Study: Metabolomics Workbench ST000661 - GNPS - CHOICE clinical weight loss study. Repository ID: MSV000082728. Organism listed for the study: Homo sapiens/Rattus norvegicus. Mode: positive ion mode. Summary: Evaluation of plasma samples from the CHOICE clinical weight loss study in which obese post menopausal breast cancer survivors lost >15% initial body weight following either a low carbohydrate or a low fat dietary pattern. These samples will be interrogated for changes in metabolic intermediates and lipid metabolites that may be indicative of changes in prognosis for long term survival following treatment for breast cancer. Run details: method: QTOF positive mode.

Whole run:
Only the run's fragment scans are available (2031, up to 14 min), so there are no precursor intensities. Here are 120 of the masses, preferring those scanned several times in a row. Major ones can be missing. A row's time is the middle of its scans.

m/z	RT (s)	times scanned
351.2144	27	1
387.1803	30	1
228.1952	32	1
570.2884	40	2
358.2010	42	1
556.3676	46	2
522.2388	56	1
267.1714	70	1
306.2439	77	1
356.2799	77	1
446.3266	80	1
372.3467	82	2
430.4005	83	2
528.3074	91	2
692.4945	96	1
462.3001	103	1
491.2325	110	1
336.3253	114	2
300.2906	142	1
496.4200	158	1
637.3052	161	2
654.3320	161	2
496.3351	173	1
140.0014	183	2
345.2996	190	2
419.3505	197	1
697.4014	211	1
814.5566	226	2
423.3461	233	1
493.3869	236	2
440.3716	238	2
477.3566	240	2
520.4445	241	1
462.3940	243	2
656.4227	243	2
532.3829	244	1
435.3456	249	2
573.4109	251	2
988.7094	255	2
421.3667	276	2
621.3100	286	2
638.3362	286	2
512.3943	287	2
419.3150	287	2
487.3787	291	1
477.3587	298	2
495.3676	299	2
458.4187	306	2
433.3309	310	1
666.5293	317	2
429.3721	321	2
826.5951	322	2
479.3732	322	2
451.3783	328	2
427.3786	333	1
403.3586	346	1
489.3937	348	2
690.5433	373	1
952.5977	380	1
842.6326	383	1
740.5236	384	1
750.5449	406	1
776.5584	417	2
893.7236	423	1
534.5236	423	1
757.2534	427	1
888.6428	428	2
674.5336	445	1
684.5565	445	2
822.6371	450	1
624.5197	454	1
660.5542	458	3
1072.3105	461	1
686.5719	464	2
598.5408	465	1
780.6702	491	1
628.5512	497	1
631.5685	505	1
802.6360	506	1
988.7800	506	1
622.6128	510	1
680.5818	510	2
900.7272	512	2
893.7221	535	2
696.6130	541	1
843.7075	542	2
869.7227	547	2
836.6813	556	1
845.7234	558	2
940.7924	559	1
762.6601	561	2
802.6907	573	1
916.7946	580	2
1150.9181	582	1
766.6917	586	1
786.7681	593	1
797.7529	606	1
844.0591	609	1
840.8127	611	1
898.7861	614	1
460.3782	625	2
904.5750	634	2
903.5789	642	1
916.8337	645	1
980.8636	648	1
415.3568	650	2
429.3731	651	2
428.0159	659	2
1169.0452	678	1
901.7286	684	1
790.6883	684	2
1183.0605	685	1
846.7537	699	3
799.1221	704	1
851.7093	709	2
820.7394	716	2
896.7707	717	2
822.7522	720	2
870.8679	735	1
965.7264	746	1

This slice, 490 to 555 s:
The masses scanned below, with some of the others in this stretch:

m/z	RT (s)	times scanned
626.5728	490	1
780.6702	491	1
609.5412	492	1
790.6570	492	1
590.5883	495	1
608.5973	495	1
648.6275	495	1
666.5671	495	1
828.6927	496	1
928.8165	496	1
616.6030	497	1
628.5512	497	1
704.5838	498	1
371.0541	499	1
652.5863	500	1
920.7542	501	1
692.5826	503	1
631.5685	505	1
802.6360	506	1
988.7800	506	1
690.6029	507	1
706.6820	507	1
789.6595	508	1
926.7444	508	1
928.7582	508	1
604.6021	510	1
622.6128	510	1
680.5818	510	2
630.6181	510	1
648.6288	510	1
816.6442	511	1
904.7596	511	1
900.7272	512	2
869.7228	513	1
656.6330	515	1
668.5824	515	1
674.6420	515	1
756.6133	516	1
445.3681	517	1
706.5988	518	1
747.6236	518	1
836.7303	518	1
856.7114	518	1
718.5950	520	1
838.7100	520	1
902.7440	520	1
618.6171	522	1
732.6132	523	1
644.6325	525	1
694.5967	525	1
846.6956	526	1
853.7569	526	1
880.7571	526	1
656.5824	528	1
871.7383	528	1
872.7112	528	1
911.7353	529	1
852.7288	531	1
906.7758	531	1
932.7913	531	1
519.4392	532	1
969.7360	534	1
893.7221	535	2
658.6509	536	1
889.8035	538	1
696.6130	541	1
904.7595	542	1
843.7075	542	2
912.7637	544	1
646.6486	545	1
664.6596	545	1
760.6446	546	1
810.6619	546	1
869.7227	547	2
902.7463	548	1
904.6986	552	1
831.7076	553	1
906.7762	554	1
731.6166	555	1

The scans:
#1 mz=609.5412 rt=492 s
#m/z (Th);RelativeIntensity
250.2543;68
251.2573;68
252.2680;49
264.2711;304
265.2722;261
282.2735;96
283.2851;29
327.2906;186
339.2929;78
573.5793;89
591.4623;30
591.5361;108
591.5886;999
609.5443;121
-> Tentative composition C38H73O5+. Some main peaks are unassigned, so the spectrum may be mixed.

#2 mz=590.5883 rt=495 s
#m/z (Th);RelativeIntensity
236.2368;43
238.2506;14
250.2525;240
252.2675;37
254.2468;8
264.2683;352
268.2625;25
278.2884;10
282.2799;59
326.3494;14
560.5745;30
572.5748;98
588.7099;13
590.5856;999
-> The ion is C39H76NO2+.

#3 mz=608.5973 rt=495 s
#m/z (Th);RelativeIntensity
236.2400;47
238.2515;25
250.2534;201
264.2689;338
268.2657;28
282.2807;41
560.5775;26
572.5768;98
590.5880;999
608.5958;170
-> Level 3: Cer 39:1;O2 | C39H77NO3 | [M+H]+. Only the total of carbons and double bonds is known.

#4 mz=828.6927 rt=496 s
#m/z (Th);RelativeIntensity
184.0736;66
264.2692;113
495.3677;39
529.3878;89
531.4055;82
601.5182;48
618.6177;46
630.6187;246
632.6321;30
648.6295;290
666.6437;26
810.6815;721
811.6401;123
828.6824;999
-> Likely formula C48H93NO9 ([M+H]+, ion C48H94NO9+).

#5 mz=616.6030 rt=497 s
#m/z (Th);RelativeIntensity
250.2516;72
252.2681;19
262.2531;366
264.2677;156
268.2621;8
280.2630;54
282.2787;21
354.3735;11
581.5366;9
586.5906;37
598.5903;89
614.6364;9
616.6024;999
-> The ion is C41H78NO2+.

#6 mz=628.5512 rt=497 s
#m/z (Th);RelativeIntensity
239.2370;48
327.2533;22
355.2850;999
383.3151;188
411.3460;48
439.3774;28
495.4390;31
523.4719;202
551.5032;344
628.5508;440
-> Likely formula C37H70O6 ([M+NH4]+, ion C37H74NO6+).

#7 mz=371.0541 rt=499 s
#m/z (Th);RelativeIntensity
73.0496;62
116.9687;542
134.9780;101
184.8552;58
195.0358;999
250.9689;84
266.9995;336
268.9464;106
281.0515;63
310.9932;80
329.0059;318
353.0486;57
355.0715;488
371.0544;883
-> Likely siloxane background ion.

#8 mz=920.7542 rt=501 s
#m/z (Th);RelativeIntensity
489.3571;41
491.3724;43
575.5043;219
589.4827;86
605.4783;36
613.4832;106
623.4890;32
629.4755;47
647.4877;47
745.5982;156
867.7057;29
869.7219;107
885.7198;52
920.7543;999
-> Tentative composition C55H102NO9+.

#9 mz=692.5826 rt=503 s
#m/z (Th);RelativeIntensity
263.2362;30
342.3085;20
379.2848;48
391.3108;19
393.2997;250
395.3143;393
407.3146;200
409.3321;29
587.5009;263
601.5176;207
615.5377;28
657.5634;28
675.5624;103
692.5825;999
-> Likely formula C42H74O6 ([M+NH4]+, ion C42H78NO6+).

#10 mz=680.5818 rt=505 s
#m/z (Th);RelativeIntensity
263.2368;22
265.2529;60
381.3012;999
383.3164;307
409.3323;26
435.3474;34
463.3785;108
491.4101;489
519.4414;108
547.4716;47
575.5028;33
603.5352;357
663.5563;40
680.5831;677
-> [M+NH4]+ of TG 38:2, C41H74O6 (rule-based lipid annotation). Only the total of carbons and double bonds is known.

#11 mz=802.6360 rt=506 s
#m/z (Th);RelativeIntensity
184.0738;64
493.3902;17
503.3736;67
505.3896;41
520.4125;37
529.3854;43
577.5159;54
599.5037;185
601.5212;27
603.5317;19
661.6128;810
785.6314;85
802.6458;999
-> Formula only (level 4): ion C45H89NO8P+; adduct uncertain.

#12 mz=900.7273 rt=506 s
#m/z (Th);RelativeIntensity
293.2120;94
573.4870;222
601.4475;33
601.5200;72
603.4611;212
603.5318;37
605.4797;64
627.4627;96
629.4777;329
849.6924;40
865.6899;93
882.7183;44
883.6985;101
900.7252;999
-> Tentative composition C55H98NO8+.

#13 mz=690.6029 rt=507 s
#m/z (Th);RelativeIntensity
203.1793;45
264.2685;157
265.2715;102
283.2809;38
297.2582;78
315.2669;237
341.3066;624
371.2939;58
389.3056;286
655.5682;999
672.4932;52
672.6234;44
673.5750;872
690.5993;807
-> The fragments point to diacylglycerol: DG 18:0_22:4, C43H76O5, [M+NH4]+.

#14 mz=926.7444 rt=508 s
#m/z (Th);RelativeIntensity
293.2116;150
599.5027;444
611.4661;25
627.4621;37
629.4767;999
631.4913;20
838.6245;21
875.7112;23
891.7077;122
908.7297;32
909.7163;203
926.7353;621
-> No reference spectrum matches. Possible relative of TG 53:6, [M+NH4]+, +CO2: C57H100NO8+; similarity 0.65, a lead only. No confident formula. Precursor loses NH3 to 909.7163, H2O + NH3 to 891.7077.

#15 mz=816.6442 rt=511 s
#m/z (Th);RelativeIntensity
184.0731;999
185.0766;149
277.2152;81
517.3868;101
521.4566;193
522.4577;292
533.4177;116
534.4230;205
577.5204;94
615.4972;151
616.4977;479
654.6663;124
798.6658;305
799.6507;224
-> Formula only (level 4): ion C46H91NO8P+; adduct uncertain.

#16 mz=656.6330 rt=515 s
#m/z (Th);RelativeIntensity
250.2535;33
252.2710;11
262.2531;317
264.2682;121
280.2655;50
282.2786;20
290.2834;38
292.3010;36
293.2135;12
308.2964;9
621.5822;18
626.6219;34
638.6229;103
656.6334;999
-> The ion is C44H82NO2+.

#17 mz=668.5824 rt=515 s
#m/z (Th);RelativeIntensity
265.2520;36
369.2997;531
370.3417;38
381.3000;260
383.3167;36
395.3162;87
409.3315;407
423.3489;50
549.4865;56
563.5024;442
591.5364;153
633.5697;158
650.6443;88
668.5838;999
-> The ion is C40H78NO6+.

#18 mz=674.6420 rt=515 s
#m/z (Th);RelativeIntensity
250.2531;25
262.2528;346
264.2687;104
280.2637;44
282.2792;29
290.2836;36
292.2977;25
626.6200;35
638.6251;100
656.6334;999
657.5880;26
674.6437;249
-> Tentatively the lipid Cer 44:3;O2 (C44H83NO3, [M+H]+).

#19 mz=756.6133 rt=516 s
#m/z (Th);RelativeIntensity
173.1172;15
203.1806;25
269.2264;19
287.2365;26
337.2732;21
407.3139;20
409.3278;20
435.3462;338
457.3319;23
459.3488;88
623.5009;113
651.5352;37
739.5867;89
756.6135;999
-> Level 3: TG 44:6 | C47H78O6 | [M+NH4]+.

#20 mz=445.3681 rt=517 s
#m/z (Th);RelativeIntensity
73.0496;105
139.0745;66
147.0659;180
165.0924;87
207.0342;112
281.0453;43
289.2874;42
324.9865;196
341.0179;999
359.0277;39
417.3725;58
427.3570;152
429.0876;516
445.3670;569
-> Likely siloxane background ion.

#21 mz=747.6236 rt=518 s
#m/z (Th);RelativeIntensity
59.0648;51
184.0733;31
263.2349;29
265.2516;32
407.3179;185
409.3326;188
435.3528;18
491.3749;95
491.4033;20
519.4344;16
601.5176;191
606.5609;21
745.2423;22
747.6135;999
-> The ion is C45H83N2O6+. This ion alone may not settle the call.

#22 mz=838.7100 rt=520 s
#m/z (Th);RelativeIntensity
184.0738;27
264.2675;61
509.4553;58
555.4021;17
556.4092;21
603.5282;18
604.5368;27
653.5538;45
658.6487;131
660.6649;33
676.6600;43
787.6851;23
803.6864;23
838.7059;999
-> HexCer 18:1;O2/26:1, C50H95NO8, [M+H]+; hexosylceramide by its class-specific fragments. Double-bond positions are not determined.

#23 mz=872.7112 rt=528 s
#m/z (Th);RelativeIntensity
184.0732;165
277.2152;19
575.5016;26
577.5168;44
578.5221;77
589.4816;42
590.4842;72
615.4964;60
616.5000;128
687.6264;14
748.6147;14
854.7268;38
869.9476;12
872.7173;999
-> phosphatidylcholine; PC 42:1; C50H98NO8P; [M+H]+. Sum composition; the individual chains are not resolved.

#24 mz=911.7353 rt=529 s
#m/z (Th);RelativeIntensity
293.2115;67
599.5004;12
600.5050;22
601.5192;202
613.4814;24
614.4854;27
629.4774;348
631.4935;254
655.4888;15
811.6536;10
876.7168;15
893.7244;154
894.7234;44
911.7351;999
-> Tentative composition C57H99O8+.

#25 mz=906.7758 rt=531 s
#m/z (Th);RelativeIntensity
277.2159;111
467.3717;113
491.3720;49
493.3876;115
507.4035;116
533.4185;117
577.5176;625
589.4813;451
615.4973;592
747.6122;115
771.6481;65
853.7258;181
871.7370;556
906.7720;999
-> Tentative composition C55H104NO8+.

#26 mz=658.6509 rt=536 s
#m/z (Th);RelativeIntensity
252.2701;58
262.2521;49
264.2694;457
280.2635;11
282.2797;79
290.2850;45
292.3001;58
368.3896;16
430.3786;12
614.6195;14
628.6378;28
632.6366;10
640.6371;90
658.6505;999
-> Level 3: Cer 18:1;O2/26:1 | C44H85NO3 | [M+H-H2O]+. Double-bond positions are not determined.

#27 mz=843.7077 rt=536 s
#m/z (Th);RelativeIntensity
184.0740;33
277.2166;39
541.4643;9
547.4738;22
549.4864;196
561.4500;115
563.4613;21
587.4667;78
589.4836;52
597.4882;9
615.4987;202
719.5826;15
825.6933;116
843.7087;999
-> Tentative composition C53H95O7+. This ion alone may not settle the call.

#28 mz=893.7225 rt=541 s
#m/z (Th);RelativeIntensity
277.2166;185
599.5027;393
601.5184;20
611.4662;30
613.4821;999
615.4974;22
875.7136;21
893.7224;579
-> Tentative composition C57H97O7+.

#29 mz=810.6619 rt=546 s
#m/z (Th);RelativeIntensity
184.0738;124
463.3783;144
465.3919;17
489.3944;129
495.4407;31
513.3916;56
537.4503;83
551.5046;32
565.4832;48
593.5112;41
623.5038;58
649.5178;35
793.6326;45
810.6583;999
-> Level 3: TG 48:7 | C51H84O6 | [M+NH4]+. Sum composition; the individual chains are not resolved.

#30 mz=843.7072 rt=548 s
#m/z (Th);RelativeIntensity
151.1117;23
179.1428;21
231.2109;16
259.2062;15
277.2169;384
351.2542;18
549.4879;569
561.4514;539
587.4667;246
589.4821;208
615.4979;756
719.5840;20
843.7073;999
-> The ion is C53H95O7+. This ion alone may not settle the call.

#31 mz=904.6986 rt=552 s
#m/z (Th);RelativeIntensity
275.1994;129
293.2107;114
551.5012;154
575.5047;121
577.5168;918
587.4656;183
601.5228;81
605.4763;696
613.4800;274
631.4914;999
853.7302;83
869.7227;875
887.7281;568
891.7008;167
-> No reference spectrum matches. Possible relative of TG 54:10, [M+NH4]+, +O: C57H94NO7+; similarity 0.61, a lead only. No confident formula.

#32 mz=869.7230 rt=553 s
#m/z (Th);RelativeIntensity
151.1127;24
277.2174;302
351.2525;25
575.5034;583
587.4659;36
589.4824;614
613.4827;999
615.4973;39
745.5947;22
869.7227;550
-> Tentative composition C55H97O7+.

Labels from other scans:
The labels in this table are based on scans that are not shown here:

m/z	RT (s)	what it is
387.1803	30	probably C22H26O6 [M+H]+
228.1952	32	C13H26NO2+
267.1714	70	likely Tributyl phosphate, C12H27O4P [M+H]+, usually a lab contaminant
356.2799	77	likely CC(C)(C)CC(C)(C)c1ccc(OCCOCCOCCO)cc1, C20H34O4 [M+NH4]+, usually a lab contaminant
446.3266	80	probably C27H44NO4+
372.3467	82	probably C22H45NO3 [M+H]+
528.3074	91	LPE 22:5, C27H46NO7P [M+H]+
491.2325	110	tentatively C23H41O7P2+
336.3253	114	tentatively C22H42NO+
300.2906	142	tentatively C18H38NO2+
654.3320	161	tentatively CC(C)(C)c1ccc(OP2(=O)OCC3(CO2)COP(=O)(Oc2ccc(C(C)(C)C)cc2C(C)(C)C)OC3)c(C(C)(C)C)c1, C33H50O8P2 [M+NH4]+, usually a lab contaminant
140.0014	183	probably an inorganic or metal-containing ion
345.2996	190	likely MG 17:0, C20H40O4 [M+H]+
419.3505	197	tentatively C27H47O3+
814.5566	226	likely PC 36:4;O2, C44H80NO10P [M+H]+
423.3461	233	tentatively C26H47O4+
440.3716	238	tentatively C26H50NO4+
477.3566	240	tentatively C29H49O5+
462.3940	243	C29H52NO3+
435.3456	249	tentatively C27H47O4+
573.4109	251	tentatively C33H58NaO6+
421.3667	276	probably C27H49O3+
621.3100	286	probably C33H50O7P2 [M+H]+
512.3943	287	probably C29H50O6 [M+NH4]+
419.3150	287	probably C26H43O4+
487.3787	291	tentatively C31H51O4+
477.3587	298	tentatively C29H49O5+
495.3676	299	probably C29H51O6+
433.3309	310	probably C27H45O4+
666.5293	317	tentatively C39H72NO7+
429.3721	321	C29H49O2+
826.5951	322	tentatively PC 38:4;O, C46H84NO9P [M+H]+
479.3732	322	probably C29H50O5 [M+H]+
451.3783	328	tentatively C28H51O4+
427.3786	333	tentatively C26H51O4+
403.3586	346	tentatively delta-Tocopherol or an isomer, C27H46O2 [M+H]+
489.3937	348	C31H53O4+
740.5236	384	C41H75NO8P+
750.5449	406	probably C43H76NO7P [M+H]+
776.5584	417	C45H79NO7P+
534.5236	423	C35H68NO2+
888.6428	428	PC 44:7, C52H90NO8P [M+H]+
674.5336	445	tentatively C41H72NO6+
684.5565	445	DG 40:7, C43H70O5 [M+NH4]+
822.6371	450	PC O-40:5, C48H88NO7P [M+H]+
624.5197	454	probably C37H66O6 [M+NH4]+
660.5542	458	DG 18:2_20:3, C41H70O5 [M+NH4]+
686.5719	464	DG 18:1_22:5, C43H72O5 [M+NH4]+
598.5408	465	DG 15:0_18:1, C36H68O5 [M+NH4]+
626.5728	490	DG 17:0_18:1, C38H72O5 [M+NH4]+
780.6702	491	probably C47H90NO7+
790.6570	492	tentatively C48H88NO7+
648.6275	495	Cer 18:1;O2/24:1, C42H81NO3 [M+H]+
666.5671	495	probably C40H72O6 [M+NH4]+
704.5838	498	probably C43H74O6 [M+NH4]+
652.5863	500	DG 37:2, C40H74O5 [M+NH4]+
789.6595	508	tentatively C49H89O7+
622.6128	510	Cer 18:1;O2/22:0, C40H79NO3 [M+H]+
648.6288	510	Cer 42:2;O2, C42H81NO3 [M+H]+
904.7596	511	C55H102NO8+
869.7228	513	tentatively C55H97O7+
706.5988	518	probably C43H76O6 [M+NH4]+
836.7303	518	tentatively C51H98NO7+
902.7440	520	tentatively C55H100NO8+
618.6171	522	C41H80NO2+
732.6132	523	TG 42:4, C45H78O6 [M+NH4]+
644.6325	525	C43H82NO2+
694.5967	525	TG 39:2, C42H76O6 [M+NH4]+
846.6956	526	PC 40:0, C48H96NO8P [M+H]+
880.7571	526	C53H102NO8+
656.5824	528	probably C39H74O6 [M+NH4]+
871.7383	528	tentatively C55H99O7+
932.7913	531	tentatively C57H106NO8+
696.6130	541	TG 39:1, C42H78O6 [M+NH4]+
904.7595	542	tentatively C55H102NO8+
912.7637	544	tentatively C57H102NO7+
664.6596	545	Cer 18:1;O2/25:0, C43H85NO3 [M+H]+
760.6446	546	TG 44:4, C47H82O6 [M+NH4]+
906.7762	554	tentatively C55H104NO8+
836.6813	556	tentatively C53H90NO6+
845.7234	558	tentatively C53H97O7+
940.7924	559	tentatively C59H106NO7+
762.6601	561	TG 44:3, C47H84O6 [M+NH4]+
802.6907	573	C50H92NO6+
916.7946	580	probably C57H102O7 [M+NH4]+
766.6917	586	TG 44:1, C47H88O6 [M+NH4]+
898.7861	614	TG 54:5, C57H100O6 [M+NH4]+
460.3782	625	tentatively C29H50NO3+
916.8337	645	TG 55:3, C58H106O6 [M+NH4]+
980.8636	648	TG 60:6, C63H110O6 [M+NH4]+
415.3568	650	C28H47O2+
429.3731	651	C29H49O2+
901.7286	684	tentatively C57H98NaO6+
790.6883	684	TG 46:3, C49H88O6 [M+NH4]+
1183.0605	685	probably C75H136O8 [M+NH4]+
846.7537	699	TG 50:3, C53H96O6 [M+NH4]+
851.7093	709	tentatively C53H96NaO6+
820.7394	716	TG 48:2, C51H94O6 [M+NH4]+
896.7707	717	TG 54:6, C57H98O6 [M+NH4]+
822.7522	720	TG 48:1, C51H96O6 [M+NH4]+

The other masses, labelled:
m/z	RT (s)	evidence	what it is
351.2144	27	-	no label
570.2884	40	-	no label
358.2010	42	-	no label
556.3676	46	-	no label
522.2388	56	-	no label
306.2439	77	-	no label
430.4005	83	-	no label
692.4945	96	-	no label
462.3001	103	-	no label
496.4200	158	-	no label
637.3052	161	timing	probably [M+H]+ of the molecule that gives 654.3320 (C33H50O8P2), usually a lab contaminant
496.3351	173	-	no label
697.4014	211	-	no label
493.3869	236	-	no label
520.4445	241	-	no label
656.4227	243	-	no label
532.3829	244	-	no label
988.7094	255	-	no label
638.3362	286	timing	probably [M+NH4]+ of the molecule that gives 621.3100 (C33H50O7P2)
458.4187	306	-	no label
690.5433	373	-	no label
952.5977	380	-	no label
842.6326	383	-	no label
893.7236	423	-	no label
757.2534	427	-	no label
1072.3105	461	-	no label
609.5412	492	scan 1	tentatively C38H73O5+ (the spectrum may be mixed)
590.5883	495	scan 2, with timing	probably [M+H-H2O]+ of the molecule that gives 608.5973 (Cer 39:1;O2)
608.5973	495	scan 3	Cer 39:1;O2, C39H77NO3 [M+H]+
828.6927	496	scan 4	probably C48H93NO9 [M+H]+
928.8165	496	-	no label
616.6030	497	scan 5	C41H78NO2+
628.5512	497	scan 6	probably C37H70O6 [M+NH4]+
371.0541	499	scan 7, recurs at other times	probably a siloxane background ion (perhaps background, or a peak's tail)
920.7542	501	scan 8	tentatively C55H102NO9+
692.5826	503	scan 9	probably C42H74O6 [M+NH4]+
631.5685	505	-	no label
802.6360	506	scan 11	C45H89NO8P+
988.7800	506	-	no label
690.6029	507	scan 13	DG 18:0_22:4, C43H76O5 [M+NH4]+
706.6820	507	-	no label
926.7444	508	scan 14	no label
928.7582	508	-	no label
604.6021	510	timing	probably [M+H-H2O]+ of the molecule that gives 622.6128 (Cer 18:1;O2/22:0)
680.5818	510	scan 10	TG 38:2, C41H74O6 [M+NH4]+
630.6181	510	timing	probably [M+H-H2O]+ of the molecule that gives 648.6288 (Cer 42:2;O2)
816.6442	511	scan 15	C46H91NO8P+
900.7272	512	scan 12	tentatively C55H98NO8+
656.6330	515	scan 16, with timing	probably [M+H-H2O]+ of the molecule that gives 674.6420 (tentatively Cer 44:3;O2)
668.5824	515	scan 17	C40H78NO6+
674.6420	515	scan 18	tentatively Cer 44:3;O2, C44H83NO3 [M+H]+
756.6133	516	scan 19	TG 44:6, C47H78O6 [M+NH4]+
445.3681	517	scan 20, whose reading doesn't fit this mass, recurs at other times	no label (perhaps background, or a peak's tail)
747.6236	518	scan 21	probably C45H83N2O6+
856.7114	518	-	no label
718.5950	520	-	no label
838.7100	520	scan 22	HexCer 18:1;O2/26:1, C50H95NO8 [M+H]+
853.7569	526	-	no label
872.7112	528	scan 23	PC 42:1, C50H98NO8P [M+H]+
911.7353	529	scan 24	tentatively C57H99O8+
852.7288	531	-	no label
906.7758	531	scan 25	tentatively C55H104NO8+
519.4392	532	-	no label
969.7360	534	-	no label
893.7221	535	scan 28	tentatively C57H97O7+
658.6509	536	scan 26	Cer 18:1;O2/26:1, C44H85NO3 [M+H-H2O]+
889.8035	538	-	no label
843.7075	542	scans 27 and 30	tentatively C53H95O7+
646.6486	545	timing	probably [M+H-H2O]+ of the molecule that gives 664.6596 (Cer 18:1;O2/25:0)
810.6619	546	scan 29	TG 48:7, C51H84O6 [M+NH4]+
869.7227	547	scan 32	tentatively C55H97O7+
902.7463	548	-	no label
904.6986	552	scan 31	no label
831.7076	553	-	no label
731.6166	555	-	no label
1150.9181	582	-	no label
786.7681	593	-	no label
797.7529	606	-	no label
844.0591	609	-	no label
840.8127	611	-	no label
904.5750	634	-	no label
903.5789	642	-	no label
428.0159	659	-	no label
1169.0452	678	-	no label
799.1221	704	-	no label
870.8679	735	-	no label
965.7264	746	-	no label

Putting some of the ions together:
- At 161 s, 2 masses probably come from one molecule, tentatively CC(C)(C)c1ccc(OP2(=O)OCC3(CO2)COP(=O)(Oc2ccc(C(C)(C)C)cc2C(C)(C)C)OC3)c(C(C)(C)C)c1 (C33H50O8P2), usually a lab contaminant: 654.3320 [M+NH4]+ and 637.3052 [M+H]+.
- At 286 s, 2 masses probably come from one molecule, C33H50O7P2: 621.3100 [M+H]+ and 638.3362 [M+NH4]+.
- At 495 s, 2 masses probably come from one molecule, Cer 39:1;O2 (C39H77NO3): 608.5973 [M+H]+ and 590.5883 [M+H-H2O]+.
- At 510 s, 2 masses probably come from one molecule, Cer 18:1;O2/22:0 (C40H79NO3): 622.6128 [M+H]+ and 604.6021 [M+H-H2O]+.
- At 510 s, 2 masses probably come from one molecule, Cer 42:2;O2 (C42H81NO3): 648.6288 [M+H]+ and 630.6181 [M+H-H2O]+.
- At 515 s, 2 masses probably come from one molecule, tentatively Cer 44:3;O2 (C44H83NO3): 674.6420 [M+H]+ and 656.6330 [M+H-H2O]+.
- At 545 s, 2 masses probably come from one molecule, Cer 18:1;O2/25:0 (C43H85NO3): 664.6596 [M+H]+ and 646.6486 [M+H-H2O]+.